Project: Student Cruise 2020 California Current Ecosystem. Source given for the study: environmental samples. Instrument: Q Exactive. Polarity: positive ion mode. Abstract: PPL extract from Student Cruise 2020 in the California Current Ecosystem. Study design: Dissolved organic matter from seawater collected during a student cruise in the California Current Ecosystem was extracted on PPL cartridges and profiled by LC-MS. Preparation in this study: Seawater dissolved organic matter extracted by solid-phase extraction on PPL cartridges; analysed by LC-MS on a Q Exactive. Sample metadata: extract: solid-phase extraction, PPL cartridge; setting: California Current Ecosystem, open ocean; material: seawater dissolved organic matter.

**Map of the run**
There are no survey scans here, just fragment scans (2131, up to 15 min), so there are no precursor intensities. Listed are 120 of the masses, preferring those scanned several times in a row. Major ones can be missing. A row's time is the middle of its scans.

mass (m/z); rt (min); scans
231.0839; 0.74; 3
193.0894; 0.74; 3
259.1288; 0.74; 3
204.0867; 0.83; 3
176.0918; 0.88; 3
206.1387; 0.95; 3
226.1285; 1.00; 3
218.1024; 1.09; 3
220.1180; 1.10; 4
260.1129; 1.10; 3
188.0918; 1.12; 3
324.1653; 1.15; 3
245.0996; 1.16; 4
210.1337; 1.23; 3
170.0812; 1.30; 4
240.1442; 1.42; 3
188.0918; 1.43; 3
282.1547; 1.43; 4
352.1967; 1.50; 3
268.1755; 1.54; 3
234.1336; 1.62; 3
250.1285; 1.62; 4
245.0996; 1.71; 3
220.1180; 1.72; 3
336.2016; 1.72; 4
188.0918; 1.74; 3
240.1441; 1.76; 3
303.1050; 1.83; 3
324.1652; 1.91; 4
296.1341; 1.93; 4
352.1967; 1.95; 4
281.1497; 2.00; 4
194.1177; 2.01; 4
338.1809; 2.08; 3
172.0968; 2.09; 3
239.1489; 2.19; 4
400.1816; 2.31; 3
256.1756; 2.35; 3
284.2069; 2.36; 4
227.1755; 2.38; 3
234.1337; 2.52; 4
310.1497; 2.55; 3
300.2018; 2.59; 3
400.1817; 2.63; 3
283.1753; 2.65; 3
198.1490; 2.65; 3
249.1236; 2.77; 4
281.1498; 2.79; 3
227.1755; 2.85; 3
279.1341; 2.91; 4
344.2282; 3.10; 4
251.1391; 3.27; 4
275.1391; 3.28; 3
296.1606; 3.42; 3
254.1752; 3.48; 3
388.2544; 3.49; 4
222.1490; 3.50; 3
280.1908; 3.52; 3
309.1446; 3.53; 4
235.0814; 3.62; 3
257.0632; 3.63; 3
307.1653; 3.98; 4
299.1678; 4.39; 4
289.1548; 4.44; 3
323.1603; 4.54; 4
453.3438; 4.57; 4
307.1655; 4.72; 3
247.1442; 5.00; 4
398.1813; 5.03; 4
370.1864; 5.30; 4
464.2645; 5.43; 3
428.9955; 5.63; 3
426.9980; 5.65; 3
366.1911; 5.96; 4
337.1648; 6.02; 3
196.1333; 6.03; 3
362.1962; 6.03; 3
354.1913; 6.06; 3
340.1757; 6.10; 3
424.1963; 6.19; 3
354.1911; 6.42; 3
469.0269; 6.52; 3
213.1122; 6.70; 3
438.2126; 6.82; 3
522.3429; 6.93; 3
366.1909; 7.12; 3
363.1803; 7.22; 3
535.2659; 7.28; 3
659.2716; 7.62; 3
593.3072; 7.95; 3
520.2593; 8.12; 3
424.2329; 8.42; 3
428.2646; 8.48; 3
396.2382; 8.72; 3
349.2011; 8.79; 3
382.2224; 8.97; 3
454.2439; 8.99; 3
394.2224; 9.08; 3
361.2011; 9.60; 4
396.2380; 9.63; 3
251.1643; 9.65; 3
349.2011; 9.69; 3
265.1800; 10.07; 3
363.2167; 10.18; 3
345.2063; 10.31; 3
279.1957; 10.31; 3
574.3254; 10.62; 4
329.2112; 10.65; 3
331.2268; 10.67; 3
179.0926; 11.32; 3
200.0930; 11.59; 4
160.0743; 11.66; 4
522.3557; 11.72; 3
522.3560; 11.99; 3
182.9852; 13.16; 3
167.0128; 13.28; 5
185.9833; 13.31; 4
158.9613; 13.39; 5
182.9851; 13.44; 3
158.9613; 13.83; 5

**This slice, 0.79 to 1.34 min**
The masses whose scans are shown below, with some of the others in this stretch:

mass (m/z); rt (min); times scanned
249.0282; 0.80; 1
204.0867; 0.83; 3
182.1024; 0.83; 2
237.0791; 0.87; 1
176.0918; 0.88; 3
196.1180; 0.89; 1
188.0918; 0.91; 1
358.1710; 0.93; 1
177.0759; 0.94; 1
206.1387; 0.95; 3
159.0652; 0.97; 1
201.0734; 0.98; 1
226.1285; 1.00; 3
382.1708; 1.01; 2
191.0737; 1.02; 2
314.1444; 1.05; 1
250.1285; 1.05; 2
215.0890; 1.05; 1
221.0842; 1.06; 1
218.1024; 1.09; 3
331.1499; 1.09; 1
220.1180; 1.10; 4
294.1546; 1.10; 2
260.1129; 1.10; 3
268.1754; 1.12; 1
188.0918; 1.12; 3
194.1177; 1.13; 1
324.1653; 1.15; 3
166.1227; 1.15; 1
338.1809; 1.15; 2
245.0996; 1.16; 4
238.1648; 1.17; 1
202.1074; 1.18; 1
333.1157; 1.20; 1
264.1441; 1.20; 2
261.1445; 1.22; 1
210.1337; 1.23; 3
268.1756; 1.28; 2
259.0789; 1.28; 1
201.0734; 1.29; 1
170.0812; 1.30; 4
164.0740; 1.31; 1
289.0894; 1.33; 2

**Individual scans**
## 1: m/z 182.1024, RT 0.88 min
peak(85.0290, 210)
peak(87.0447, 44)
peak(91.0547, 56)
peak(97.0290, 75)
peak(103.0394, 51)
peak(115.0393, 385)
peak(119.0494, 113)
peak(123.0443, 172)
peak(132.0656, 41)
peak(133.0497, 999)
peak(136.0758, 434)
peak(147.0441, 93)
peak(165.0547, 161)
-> Ion C6H16NO5+, likely [M+NH4]+ of C6H12O5; structure open. Class: Organooxygen compounds.
Fragment ions: 133.0497 C5H9O4+ | 115.0393 C5H7O3+ | 103.0394 C4H7O3+ | 97.0290 C5H5O2+ | 87.0447 C4H7O2+ | 85.0290 C4H5O2+
Chance of each structure for C6H12O5 [M+NH4]+: Methyl alpha-arabinofuranoside, COC1OC(CO)C(O)C1O: 0.23 | COC1OCC(O)C(O)C1O: 0.21 | 2-(hydroxymethyl)-2-methoxyoxolane-3,4-diol, COC1(CO)OCC(O)C1O: 0.03 | 4-(hydroxymethyl)-2-methoxyoxolane-3,4-diol, COC1OCC(O)(CO)C1O (in silico): 0.03 | none of these: 0.50

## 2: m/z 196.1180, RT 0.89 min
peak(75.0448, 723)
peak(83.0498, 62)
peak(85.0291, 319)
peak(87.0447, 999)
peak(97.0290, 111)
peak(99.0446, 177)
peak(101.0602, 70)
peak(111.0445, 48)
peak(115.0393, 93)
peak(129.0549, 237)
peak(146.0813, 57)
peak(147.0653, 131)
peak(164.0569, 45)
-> The ion is C7H18NO5+. Class: Organooxygen compounds.
Fragment ions: 147.0653 C6H11O4+ | 129.0549 C6H9O3+ | 115.0393 C5H7O3+ | 111.0445 C6H7O2+ | 101.0602 C5H9O2+ | 99.0446 C5H7O2+ | 97.0290 C5H5O2+ | 87.0447 C4H7O2+ | 85.0291 C4H5O2+ | 83.0498 C5H7O+ | 75.0448 C3H7O2+

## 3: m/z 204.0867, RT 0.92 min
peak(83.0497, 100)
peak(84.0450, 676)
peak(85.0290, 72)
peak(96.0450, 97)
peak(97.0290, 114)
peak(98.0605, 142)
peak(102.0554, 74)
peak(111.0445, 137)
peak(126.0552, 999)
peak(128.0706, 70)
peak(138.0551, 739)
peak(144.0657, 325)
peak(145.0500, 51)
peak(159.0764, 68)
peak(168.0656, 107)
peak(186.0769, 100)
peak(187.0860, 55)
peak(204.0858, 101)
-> The ion is C8H14NO5+.
Fragment ions: 204.0858 C8H14NO5+ (precursor) | 186.0769 C8H12NO4+ (H2O lost) | 168.0656 C8H10NO3+ (2 H2O lost) | 145.0500 C6H9O4+ (C2H5NO lost) | 144.0657 C6H10NO3+ (C2H4O2 lost) | 138.0551 C7H8NO2+ | 128.0706 C6H10NO2+ (C2H4O3 lost) | 126.0552 C6H8NO2+ (C2H6O3 lost) | 111.0445 C6H7O2+ (C2H7NO3 lost) | 102.0554 C4H8NO2+ | 98.0605 C5H8NO+ | 97.0290 C5H5O2+ | 96.0450 C5H6NO+ | 85.0290 C4H5O2+ | 84.0450 C4H6NO+ | 83.0497 C5H7O+

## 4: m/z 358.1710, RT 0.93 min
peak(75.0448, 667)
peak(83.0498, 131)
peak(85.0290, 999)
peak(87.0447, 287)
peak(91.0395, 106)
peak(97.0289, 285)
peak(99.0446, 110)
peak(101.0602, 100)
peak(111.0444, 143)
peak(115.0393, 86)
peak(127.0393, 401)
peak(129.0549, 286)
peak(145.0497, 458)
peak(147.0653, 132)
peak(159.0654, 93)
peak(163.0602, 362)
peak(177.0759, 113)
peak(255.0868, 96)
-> Ion C13H28NO10+, likely [M+NH4]+ of C13H24O10; structure open. Class: Organooxygen compounds.
Fragment ions: 255.0868 C12H15O6+ | 177.0759 C7H13O5+ | 163.0602 C6H11O5+ | 159.0654 C7H11O4+ | 147.0653 C6H11O4+ | 145.0497 C6H9O4+ | 129.0549 C6H9O3+ | 127.0393 C6H7O3+ | 115.0393 C5H7O3+ | 111.0444 C6H7O2+ | 101.0602 C5H9O2+ | 99.0446 C5H7O2+ | 97.0289 C5H5O2+ | 91.0395 C3H7O3+ | 87.0447 C4H7O2+ | 85.0290 C4H5O2+ | 83.0498 C5H7O+ | 75.0448 C3H7O2+

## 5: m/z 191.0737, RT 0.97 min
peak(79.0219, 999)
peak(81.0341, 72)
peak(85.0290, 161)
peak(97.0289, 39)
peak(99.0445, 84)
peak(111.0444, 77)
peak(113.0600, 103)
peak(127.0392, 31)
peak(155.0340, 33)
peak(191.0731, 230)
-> Candidate ion formulas, none certain: C8H15O3S+, score 0.86. Assuming C8H15O3S+: peaks explained: 113.0600 C6H9O2+, 111.0444 C6H7O2+, 99.0445 C5H7O2+, 85.0290 C4H5O2+, 81.0341 C5H5O+, 79.0219 C2H7OS+. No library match.

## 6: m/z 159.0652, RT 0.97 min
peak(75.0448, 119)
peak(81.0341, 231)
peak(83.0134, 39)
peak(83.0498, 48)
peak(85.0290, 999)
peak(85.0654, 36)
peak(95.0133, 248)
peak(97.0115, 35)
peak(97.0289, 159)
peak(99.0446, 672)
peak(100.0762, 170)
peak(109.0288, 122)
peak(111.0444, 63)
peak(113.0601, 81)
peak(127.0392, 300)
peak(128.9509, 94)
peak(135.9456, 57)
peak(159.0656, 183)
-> The ion is C7H11O4+. May be an in-source fragment.
Fragment ions: 159.0656 C7H11O4+ (precursor) | 127.0392 C6H7O3+ (CH4O lost) | 113.0601 C6H9O2+ (CH2O2 lost) | 111.0444 C6H7O2+ (CH4O2 lost) | 109.0288 C6H5O2+ | 99.0446 C5H7O2+ (C2H4O2 lost) | 97.0289 C5H5O2+ (C2H6O2 lost) | 95.0133 C5H3O2+ | 85.0290 C4H5O2+ (C3H6O2 lost) | 83.0498 C5H7O+ (C2H4O3 lost) | 81.0341 C5H5O+ (C2H6O3 lost) | 75.0448 C3H7O2+ (C4H4O2 lost)

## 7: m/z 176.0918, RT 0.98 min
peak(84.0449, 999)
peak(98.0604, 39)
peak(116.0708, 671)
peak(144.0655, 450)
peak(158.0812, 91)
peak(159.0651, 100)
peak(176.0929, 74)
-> Tentatively dimethyl 2-aminopentanedioate, COC(=O)CCC(N)C(=O)OC (C7H13NO4, [M+H]+). Class: Carboxylic acids and derivatives.
Fragment ions: 176.0929 C7H14NO4+ (precursor) | 159.0651 C7H11O4+ (NH3 lost) | 158.0812 C7H12NO3+ (H2O lost) | 144.0655 C6H10NO3+ (CH4O lost) | 116.0708 C5H10NO2+ (C2H4O2 lost) | 84.0449 C4H6NO+ (C3H8O3 lost)
Chance of each structure for C7H13NO4 [M+H]+: dimethyl 2-aminopentanedioate, COC(=O)CCC(N)C(=O)OC: 0.70 | none of these: 0.30

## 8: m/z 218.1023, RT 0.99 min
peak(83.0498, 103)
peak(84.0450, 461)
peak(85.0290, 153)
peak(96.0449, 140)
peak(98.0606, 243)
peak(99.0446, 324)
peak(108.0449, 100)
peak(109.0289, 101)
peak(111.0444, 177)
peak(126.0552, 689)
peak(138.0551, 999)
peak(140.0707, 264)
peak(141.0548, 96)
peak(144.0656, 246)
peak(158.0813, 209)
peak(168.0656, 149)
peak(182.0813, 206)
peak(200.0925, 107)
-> The ion is C9H16NO5+. May be an in-source fragment.
Fragment ions: 200.0925 C9H14NO4+ (H2O lost) | 182.0813 C9H12NO3+ (2 H2O lost) | 168.0656 C8H10NO3+ | 158.0813 C7H12NO3+ (C2H4O2 lost) | 144.0656 C6H10NO3+ (C3H6O2 lost) | 141.0548 C7H9O3+ (C2H7NO2 lost) | 140.0707 C7H10NO2+ (C2H6O3 lost) | 138.0551 C7H8NO2+ | 126.0552 C6H8NO2+ (C3H8O3 lost) | 111.0444 C6H7O2+ | 109.0289 C6H5O2+ | 108.0449 C6H6NO+ | 99.0446 C5H7O2+ | 98.0606 C5H8NO+ | 96.0449 C5H6NO+ | 85.0290 C4H5O2+ | 84.0450 C4H6NO+ | 83.0498 C5H7O+

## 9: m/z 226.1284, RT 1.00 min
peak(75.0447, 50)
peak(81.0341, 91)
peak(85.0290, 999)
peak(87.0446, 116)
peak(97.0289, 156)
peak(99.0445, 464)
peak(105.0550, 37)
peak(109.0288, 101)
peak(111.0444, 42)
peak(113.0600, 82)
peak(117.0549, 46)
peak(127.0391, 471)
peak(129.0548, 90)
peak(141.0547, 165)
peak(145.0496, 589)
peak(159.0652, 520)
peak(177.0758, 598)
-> Ion C8H20NO6+, likely [M+NH4]+ of C8H16O6; structure open. Class: Organooxygen compounds.
Fragment ions: 177.0758 C7H13O5+ | 159.0652 C7H11O4+ | 145.0496 C6H9O4+ | 141.0547 C7H9O3+ | 129.0548 C6H9O3+ | 127.0391 C6H7O3+ | 117.0549 C5H9O3+ | 113.0600 C6H9O2+ | 111.0444 C6H7O2+ | 109.0288 C6H5O2+ | 99.0445 C5H7O2+ | 97.0289 C5H5O2+ | 87.0446 C4H7O2+ | 85.0290 C4H5O2+ | 81.0341 C5H5O+ | 75.0447 C3H7O2+

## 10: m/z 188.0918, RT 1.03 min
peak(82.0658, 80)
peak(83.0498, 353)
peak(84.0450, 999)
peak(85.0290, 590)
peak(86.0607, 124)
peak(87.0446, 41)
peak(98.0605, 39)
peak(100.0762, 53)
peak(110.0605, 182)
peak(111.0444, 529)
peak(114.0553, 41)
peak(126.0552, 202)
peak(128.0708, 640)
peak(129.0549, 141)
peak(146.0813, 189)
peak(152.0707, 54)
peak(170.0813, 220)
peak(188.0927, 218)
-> The ion is C8H14NO4+. Class: Organooxygen compounds. May be an in-source fragment.
Fragment ions: 188.0927 C8H14NO4+ (precursor) | 170.0813 C8H12NO3+ (H2O lost) | 152.0707 C8H10NO2+ (2 H2O lost) | 146.0813 C6H12NO3+ (C2H2O lost) | 129.0549 C6H9O3+ (C2H5NO lost) | 128.0708 C6H10NO2+ (C2H4O2 lost) | 126.0552 C6H8NO2+ (C2H6O2 lost) | 114.0553 C5H8NO2+ (C3H6O2 lost) | 111.0444 C6H7O2+ (C2H7NO2 lost) | 110.0605 C6H8NO+ (C2H6O3 lost) | 100.0762 C5H10NO+ (C3H4O3 lost) | 87.0446 C4H7O2+ | 86.0607 C4H8NO+ | 85.0290 C4H5O2+ | 84.0450 C4H6NO+ | 83.0498 C5H7O+ | 82.0658 C5H8N+

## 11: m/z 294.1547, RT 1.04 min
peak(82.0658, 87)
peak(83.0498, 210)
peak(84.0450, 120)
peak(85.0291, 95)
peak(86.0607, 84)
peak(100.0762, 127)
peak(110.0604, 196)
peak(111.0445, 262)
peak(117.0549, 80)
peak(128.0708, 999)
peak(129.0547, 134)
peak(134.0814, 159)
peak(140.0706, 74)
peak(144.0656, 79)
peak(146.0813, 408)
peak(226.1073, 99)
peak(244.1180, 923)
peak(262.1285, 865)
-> Ion C12H24NO7+, likely [M+H]+ of C12H23NO7; structure open.
Fragment ions: 262.1285 C11H20NO6+ (CH4O lost) | 244.1180 C11H18NO5+ | 226.1073 C11H16NO4+ | 146.0813 C6H12NO3+ | 144.0656 C6H10NO3+ | 140.0706 C7H10NO2+ | 134.0814 C5H12NO3+ | 129.0547 C6H9O3+ | 128.0708 C6H10NO2+ | 117.0549 C5H9O3+ | 111.0445 C6H7O2+ | 110.0604 C6H8NO+ | 100.0762 C5H10NO+ | 86.0607 C4H8NO+ | 85.0291 C4H5O2+ | 84.0450 C4H6NO+ | 83.0498 C5H7O+ | 82.0658 C5H8N+

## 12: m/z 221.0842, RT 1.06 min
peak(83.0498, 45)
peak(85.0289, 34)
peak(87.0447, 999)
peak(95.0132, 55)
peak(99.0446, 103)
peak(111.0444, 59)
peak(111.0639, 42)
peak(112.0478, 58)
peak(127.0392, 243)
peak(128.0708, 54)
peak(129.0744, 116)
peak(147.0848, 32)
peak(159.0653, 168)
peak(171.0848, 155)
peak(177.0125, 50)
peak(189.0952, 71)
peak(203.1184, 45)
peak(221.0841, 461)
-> The ion is C9H17O4S+.
Fragment ions: 221.0841 C9H17O4S+ (precursor) | 159.0653 C7H11O4+ (C2H6S lost) | 129.0744 C7H13S+ (C2H4O4 lost) | 127.0392 C6H7O3+ | 111.0444 C6H7O2+ | 99.0446 C5H7O2+ | 95.0132 C5H3O2+ | 87.0447 C4H7O2+ | 83.0498 C5H7O+

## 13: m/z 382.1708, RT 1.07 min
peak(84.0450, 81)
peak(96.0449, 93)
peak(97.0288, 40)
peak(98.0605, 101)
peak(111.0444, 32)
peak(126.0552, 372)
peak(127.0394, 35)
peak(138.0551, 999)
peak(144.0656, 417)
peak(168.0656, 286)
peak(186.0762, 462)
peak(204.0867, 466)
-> Ion C15H28NO10+, likely [M+H]+ of C15H27NO10; structure open. Class: Organooxygen compounds.
Fragment ions: 204.0867 C8H14NO5+ | 186.0762 C8H12NO4+ | 168.0656 C8H10NO3+ | 144.0656 C6H10NO3+ | 138.0551 C7H8NO2+ | 126.0552 C6H8NO2+ | 98.0605 C5H8NO+ | 96.0449 C5H6NO+ | 84.0450 C4H6NO+

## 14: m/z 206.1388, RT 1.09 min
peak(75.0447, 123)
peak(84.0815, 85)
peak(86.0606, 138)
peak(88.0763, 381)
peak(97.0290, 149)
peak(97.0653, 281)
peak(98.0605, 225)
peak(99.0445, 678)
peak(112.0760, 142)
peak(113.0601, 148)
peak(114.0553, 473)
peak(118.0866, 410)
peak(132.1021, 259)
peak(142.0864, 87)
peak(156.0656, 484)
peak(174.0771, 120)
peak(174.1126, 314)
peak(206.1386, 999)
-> The ion is C9H20NO4+.
Fragment ions: 206.1386 C9H20NO4+ (precursor) | 174.1126 C8H16NO3+ (CH4O lost) | 142.0864 C7H12NO2+ | 132.1021 C6H14NO2+ (C3H6O2 lost) | 118.0866 C5H12NO2+ (C4H8O2 lost) | 113.0601 C6H9O2+ | 112.0760 C6H10NO+ | 99.0445 C5H7O2+ | 98.0605 C5H8NO+ | 97.0653 C6H9O+ | 97.0290 C5H5O2+ | 88.0763 C4H10NO+ | 86.0606 C4H8NO+ | 84.0815 C5H10N+ | 75.0447 C3H7O2+

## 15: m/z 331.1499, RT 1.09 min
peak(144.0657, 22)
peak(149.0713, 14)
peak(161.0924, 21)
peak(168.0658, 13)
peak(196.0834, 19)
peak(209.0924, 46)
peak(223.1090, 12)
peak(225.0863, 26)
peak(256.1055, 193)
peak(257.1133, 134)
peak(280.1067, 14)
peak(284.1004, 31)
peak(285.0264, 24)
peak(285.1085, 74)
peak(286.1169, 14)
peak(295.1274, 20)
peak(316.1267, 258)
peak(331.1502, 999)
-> Ion C14H23N2O7+, likely [M+H]+ of C14H22N2O7; structure open.
Fragment ions: 331.1502 C14H23N2O7+ (precursor) | 316.1267 C13H20N2O7+• | 285.1085 C12H17N2O6+ (C2H6O lost) | 284.1004 C12H16N2O6+• | 257.1133 C11H17N2O5+ (C3H6O2 lost) | 256.1055 C11H16N2O5+• | 223.1090 C11H15N2O3+ | 209.0924 C10H13N2O3+ | 168.0658 C8H10NO3+ | 161.0924 C6H13N2O3+ | 149.0713 C8H9N2O+ | 144.0657 C6H10NO3+

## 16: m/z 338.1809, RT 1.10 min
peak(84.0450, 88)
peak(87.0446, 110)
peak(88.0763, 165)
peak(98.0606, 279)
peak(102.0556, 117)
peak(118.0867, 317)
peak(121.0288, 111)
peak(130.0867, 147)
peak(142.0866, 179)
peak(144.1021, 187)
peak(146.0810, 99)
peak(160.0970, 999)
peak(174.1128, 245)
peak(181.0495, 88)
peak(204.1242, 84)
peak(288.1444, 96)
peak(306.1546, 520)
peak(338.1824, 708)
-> Ion C14H28NO8+, likely [M+H]+ of C14H27NO8; structure open. Class: Organooxygen compounds.
Fragment ions: 338.1824 C14H28NO8+ (precursor) | 288.1444 C13H22NO6+ | 204.1242 C9H18NO4+ | 181.0495 C9H9O4+ | 174.1128 C8H16NO3+ | 160.0970 C7H14NO3+ | 146.0810 C6H12NO3+ | 144.1021 C7H14NO2+ | 142.0866 C7H12NO2+ | 130.0867 C6H12NO2+ | 121.0288 C7H5O2+ | 118.0867 C5H12NO2+ | 102.0556 C4H8NO2+ | 98.0606 C5H8NO+ | 88.0763 C4H10NO+ | 87.0446 C4H7O2+ | 84.0450 C4H6NO+

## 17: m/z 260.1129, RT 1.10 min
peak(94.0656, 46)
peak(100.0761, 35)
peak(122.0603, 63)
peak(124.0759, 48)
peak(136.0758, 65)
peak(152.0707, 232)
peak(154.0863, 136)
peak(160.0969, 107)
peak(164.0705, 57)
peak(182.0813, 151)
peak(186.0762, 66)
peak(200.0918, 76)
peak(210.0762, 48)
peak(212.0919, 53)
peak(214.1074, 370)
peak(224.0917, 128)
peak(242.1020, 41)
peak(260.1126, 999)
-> Ion C11H18NO6+, likely [M+H]+ of C11H17NO6; structure open.
Fragment ions: 260.1126 C11H18NO6+ (precursor) | 224.0917 C11H14NO4+ (2 H2O lost) | 214.1074 C10H16NO4+ (CH2O2 lost) | 212.0919 C10H14NO4+ (CH4O2 lost) | 210.0762 C10H12NO4+ | 200.0918 C9H14NO4+ (C2H4O2 lost) | 186.0762 C8H12NO4+ (C3H6O2 lost) | 182.0813 C9H12NO3+ (C2H6O3 lost) | 164.0705 C9H10NO2+ | 160.0969 C7H14NO3+ | 154.0863 C8H12NO2+ | 152.0707 C8H10NO2+ | 136.0758 C8H10NO+ | 124.0759 C7H10NO+ | 122.0603 C7H8NO+ | 100.0761 C5H10NO+ | 94.0656 C6H8N+

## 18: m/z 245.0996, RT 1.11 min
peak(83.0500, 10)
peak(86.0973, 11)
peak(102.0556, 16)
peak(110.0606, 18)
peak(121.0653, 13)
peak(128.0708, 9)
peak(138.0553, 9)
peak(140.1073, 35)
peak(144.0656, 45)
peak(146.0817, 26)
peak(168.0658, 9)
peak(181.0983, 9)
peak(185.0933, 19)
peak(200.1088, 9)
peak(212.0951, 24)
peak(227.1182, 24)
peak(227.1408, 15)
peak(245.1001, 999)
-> Small ions: 168.0658 C8H10NO3+, 140.1073 C8H14NO+, 138.0553 C7H8NO2+, 128.0708 C6H10NO2+, 121.0653 C8H9O+, 110.0606 C6H8NO+, 102.0556 C4H8NO2+, 83.0500 C5H7O+. No confident formula. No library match.

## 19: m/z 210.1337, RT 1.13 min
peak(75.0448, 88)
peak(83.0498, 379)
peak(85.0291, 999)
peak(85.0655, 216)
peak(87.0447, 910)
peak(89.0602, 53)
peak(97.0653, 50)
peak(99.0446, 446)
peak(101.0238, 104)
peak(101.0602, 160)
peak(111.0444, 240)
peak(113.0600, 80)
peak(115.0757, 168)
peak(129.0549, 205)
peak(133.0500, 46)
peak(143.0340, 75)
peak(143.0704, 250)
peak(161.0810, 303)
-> The ion is C8H20NO5+. Class: Organooxygen compounds.
Fragment ions: 161.0810 C7H13O4+ | 143.0704 C7H11O3+ | 133.0500 C5H9O4+ | 129.0549 C6H9O3+ | 115.0757 C6H11O2+ | 113.0600 C6H9O2+ | 111.0444 C6H7O2+ | 101.0602 C5H9O2+ | 101.0238 C4H5O3+ | 99.0446 C5H7O2+ | 97.0653 C6H9O+ | 89.0602 C4H9O2+ | 87.0447 C4H7O2+ | 85.0655 C5H9O+ | 85.0291 C4H5O2+ | 83.0498 C5H7O+ | 75.0448 C3H7O2+

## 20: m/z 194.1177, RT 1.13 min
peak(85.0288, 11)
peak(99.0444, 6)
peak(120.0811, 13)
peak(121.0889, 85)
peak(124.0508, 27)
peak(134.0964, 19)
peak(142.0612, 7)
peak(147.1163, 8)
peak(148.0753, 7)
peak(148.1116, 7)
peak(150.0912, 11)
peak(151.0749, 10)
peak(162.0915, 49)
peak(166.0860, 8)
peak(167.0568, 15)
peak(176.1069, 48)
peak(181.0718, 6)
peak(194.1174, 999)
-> The ion is C11H16NO2+.
Fragment ions: 194.1174 C11H16NO2+ (precursor) | 176.1069 C11H14NO+ (H2O lost) | 166.0860 C9H12NO2+ (C2H4 lost) | 162.0915 C10H12NO+ (CH4O lost) | 150.0912 C9H12NO+ (C2H4O lost) | 148.0753 C9H10NO+ (C2H6O lost) | 134.0964 C9H12N+ (C2H4O2 lost) | 121.0889 C8H11N+• | 120.0811 C8H10N+ (C3H6O2 lost) | 99.0444 C5H7O2+ (C6H9N lost) | 85.0288 C4H5O2+

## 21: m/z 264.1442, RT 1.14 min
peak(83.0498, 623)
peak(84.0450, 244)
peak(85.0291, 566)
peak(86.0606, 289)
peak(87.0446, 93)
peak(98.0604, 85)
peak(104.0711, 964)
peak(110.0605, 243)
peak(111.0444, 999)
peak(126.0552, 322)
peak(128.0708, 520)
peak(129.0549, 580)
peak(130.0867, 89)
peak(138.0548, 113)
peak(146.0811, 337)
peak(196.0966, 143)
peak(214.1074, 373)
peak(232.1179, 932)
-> Ion C11H22NO6+, likely [M+H]+ of C11H21NO6; structure open. Class: Organooxygen compounds.
Fragment ions: 232.1179 C10H18NO5+ (CH4O lost) | 214.1074 C10H16NO4+ | 196.0966 C10H14NO3+ | 146.0811 C6H12NO3+ | 138.0548 C7H8NO2+ | 130.0867 C6H12NO2+ | 129.0549 C6H9O3+ | 128.0708 C6H10NO2+ | 126.0552 C6H8NO2+ | 111.0444 C6H7O2+ | 110.0605 C6H8NO+ | 104.0711 C4H10NO2+ | 98.0604 C5H8NO+ | 87.0446 C4H7O2+ | 86.0606 C4H8NO+ | 85.0291 C4H5O2+ | 84.0450 C4H6NO+ | 83.0498 C5H7O+

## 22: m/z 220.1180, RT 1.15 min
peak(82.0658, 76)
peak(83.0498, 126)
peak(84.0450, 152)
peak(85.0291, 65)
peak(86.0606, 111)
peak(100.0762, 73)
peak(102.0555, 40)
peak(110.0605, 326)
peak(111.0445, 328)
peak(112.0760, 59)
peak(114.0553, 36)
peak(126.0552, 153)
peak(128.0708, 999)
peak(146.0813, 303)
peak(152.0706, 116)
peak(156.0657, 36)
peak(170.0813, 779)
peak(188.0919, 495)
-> The ion is C9H18NO5+.
Fragment ions: 188.0919 C8H14NO4+ (CH4O lost) | 170.0813 C8H12NO3+ | 152.0706 C8H10NO2+ | 146.0813 C6H12NO3+ (C3H6O2 lost) | 128.0708 C6H10NO2+ (C3H8O3 lost) | 126.0552 C6H8NO2+ | 112.0760 C6H10NO+ | 111.0445 C6H7O2+ | 110.0605 C6H8NO+ | 102.0555 C4H8NO2+ | 100.0762 C5H10NO+ | 86.0606 C4H8NO+ | 85.0291 C4H5O2+ | 84.0450 C4H6NO+ | 83.0498 C5H7O+ | 82.0658 C5H8N+

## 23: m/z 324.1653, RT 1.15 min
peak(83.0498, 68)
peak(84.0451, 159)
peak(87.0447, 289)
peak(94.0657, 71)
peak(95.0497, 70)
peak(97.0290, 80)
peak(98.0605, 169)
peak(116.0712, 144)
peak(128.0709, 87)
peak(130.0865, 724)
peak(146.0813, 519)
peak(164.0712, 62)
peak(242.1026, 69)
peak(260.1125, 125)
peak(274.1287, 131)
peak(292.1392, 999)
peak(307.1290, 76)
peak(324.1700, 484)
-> Ion C13H26NO8+, likely [M+H]+ of C13H25NO8; structure open. Class: Organooxygen compounds.
Fragment ions: 324.1700 C13H26NO8+ (precursor) | 274.1287 C12H20NO6+ | 242.1026 C11H16NO5+ | 164.0712 C9H10NO2+ | 146.0813 C6H12NO3+ | 130.0865 C6H12NO2+ | 128.0709 C6H10NO2+ | 116.0712 C5H10NO2+ | 98.0605 C5H8NO+ | 97.0290 C5H5O2+ | 95.0497 C6H7O+ | 94.0657 C6H8N+ | 87.0447 C4H7O2+ | 84.0451 C4H6NO+ | 83.0498 C5H7O+

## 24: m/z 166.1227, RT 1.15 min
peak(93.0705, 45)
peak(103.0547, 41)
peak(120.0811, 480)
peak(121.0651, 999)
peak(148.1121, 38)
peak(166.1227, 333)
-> The ion is C10H16NO+.
Fragment ions: 166.1227 C10H16NO+ (precursor) | 121.0651 C8H9O+ (C2H7N lost) | 120.0811 C8H10N+ (C2H6O lost) | 103.0547 C8H7+ | 93.0705 C7H9+ (C3H7NO lost)

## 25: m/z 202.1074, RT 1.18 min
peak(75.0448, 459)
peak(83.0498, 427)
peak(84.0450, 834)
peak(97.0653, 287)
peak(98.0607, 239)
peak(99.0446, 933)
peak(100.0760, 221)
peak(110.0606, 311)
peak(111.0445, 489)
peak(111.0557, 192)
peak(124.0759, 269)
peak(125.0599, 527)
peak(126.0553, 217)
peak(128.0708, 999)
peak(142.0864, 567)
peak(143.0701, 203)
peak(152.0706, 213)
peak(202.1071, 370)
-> The ion is C9H16NO4+.
Fragment ions: 202.1071 C9H16NO4+ (precursor) | 152.0706 C8H10NO2+ | 143.0701 C7H11O3+ (C2H5NO lost) | 142.0864 C7H12NO2+ (C2H4O2 lost) | 128.0708 C6H10NO2+ (C3H6O2 lost) | 126.0553 C6H8NO2+ (C3H8O2 lost) | 125.0599 C7H9O2+ (C2H7NO2 lost) | 124.0759 C7H10NO+ (C2H6O3 lost) | 111.0445 C6H7O2+ (C3H9NO2 lost) | 110.0606 C6H8NO+ (C3H8O3 lost) | 100.0760 C5H10NO+ | 99.0446 C5H7O2+ | 98.0607 C5H8NO+ | 97.0653 C6H9O+ | 84.0450 C4H6NO+ | 83.0498 C5H7O+ | 75.0448 C3H7O2+

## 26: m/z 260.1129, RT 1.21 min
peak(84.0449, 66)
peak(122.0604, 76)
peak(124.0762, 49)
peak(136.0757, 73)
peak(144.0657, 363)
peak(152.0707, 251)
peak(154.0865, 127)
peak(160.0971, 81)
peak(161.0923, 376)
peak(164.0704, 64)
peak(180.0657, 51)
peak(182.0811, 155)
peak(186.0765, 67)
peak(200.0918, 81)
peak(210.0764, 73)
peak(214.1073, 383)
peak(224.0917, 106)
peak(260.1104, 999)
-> Mass differences fit 2 H2O to 224.0917, CH2O2 to 214.1073, C2H4O2 to 200.0918. Small ions: 160.0971 C7H14NO3+, 154.0865 C8H12NO2+, 152.0707 C8H10NO2+, 144.0657 C6H10NO3+, 124.0762 C7H10NO+, 122.0604 C7H8NO+, 84.0449 C4H6NO+. Often a marker: 84.0449 (glutamate or glutamine fragment); isomers are possible. No confident formula. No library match.

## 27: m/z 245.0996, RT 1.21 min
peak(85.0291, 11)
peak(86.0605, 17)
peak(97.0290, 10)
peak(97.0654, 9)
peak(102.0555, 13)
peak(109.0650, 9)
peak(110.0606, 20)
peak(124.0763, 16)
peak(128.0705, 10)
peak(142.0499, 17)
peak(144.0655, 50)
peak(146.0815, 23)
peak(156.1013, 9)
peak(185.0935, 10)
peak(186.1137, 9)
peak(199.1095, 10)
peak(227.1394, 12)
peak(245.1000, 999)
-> Tentative composition C9H18NaO6+. This scan alone may not settle the call.

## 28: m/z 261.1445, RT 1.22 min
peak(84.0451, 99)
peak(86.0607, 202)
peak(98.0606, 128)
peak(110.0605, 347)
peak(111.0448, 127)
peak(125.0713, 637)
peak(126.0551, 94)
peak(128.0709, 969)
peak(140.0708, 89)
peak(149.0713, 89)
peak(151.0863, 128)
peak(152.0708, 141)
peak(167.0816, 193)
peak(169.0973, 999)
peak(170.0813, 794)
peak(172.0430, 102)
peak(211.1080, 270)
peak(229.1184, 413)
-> Ion C11H21N2O5+, likely [M+H]+ of C11H20N2O5; structure open.
Fragment ions: 229.1184 C10H17N2O4+ (CH4O lost) | 211.1080 C10H15N2O3+ | 170.0813 C8H12NO3+ (C3H9NO2 lost) | 169.0973 C8H13N2O2+ (C3H8O3 lost) | 167.0816 C8H11N2O2+ | 152.0708 C8H10NO2+ | 151.0863 C8H11N2O+ | 149.0713 C8H9N2O+ | 140.0708 C7H10NO2+ | 128.0709 C6H10NO2+ | 126.0551 C6H8NO2+ | 125.0713 C6H9N2O+ | 111.0448 C6H7O2+ | 110.0605 C6H8NO+ | 98.0606 C5H8NO+ | 86.0607 C4H8NO+ | 84.0451 C4H6NO+

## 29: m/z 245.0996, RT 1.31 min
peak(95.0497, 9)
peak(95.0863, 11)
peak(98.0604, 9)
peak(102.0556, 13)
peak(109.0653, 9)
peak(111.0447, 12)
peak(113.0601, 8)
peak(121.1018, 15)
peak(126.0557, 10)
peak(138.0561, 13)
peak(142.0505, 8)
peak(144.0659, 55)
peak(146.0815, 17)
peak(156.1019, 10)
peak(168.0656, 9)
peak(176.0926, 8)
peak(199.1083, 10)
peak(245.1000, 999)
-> Tentative composition C9H18NaO6+. This scan alone may not settle the call.

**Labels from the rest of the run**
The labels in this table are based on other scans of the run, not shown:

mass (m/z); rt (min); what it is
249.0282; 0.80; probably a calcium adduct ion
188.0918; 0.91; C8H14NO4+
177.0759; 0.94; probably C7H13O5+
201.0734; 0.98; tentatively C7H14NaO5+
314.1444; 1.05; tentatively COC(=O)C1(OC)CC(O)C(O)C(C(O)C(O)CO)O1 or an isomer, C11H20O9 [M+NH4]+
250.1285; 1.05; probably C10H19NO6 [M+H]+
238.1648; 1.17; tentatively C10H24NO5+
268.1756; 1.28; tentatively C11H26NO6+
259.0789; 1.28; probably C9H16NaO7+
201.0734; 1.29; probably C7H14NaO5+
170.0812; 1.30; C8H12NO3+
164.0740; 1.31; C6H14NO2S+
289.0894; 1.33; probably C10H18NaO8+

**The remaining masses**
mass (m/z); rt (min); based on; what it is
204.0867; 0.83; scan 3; C8H14NO5+
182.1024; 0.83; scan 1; probably C6H12O5 [M+NH4]+
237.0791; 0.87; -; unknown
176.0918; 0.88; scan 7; tentatively dimethyl 2-aminopentanedioate, C7H13NO4 [M+H]+
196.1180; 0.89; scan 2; C7H18NO5+
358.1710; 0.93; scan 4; probably C13H24O10 [M+NH4]+
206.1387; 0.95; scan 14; C9H20NO4+
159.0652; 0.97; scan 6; C7H11O4+
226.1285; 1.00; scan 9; probably C8H16O6 [M+NH4]+
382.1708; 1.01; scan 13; probably C15H27NO10 [M+H]+
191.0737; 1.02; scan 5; unknown
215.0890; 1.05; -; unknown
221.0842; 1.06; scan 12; C9H17O4S+
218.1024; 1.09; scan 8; C9H16NO5+
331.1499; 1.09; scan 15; probably C14H22N2O7 [M+H]+
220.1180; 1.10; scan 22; C9H18NO5+
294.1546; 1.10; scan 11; probably C12H23NO7 [M+H]+
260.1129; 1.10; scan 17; probably C11H17NO6 [M+H]+
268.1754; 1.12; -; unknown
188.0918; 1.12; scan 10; C8H14NO4+
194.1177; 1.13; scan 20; C11H16NO2+
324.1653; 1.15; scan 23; probably C13H25NO8 [M+H]+
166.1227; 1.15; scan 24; C10H16NO+
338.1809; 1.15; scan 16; probably C14H27NO8 [M+H]+
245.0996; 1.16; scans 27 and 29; tentatively C9H18NaO6+
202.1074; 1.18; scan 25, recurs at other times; C9H16NO4+ (perhaps background, or a peak's tail)
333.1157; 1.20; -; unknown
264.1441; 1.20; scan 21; probably C11H21NO6 [M+H]+
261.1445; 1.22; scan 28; probably C11H20N2O5 [M+H]+
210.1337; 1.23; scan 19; C8H20NO5+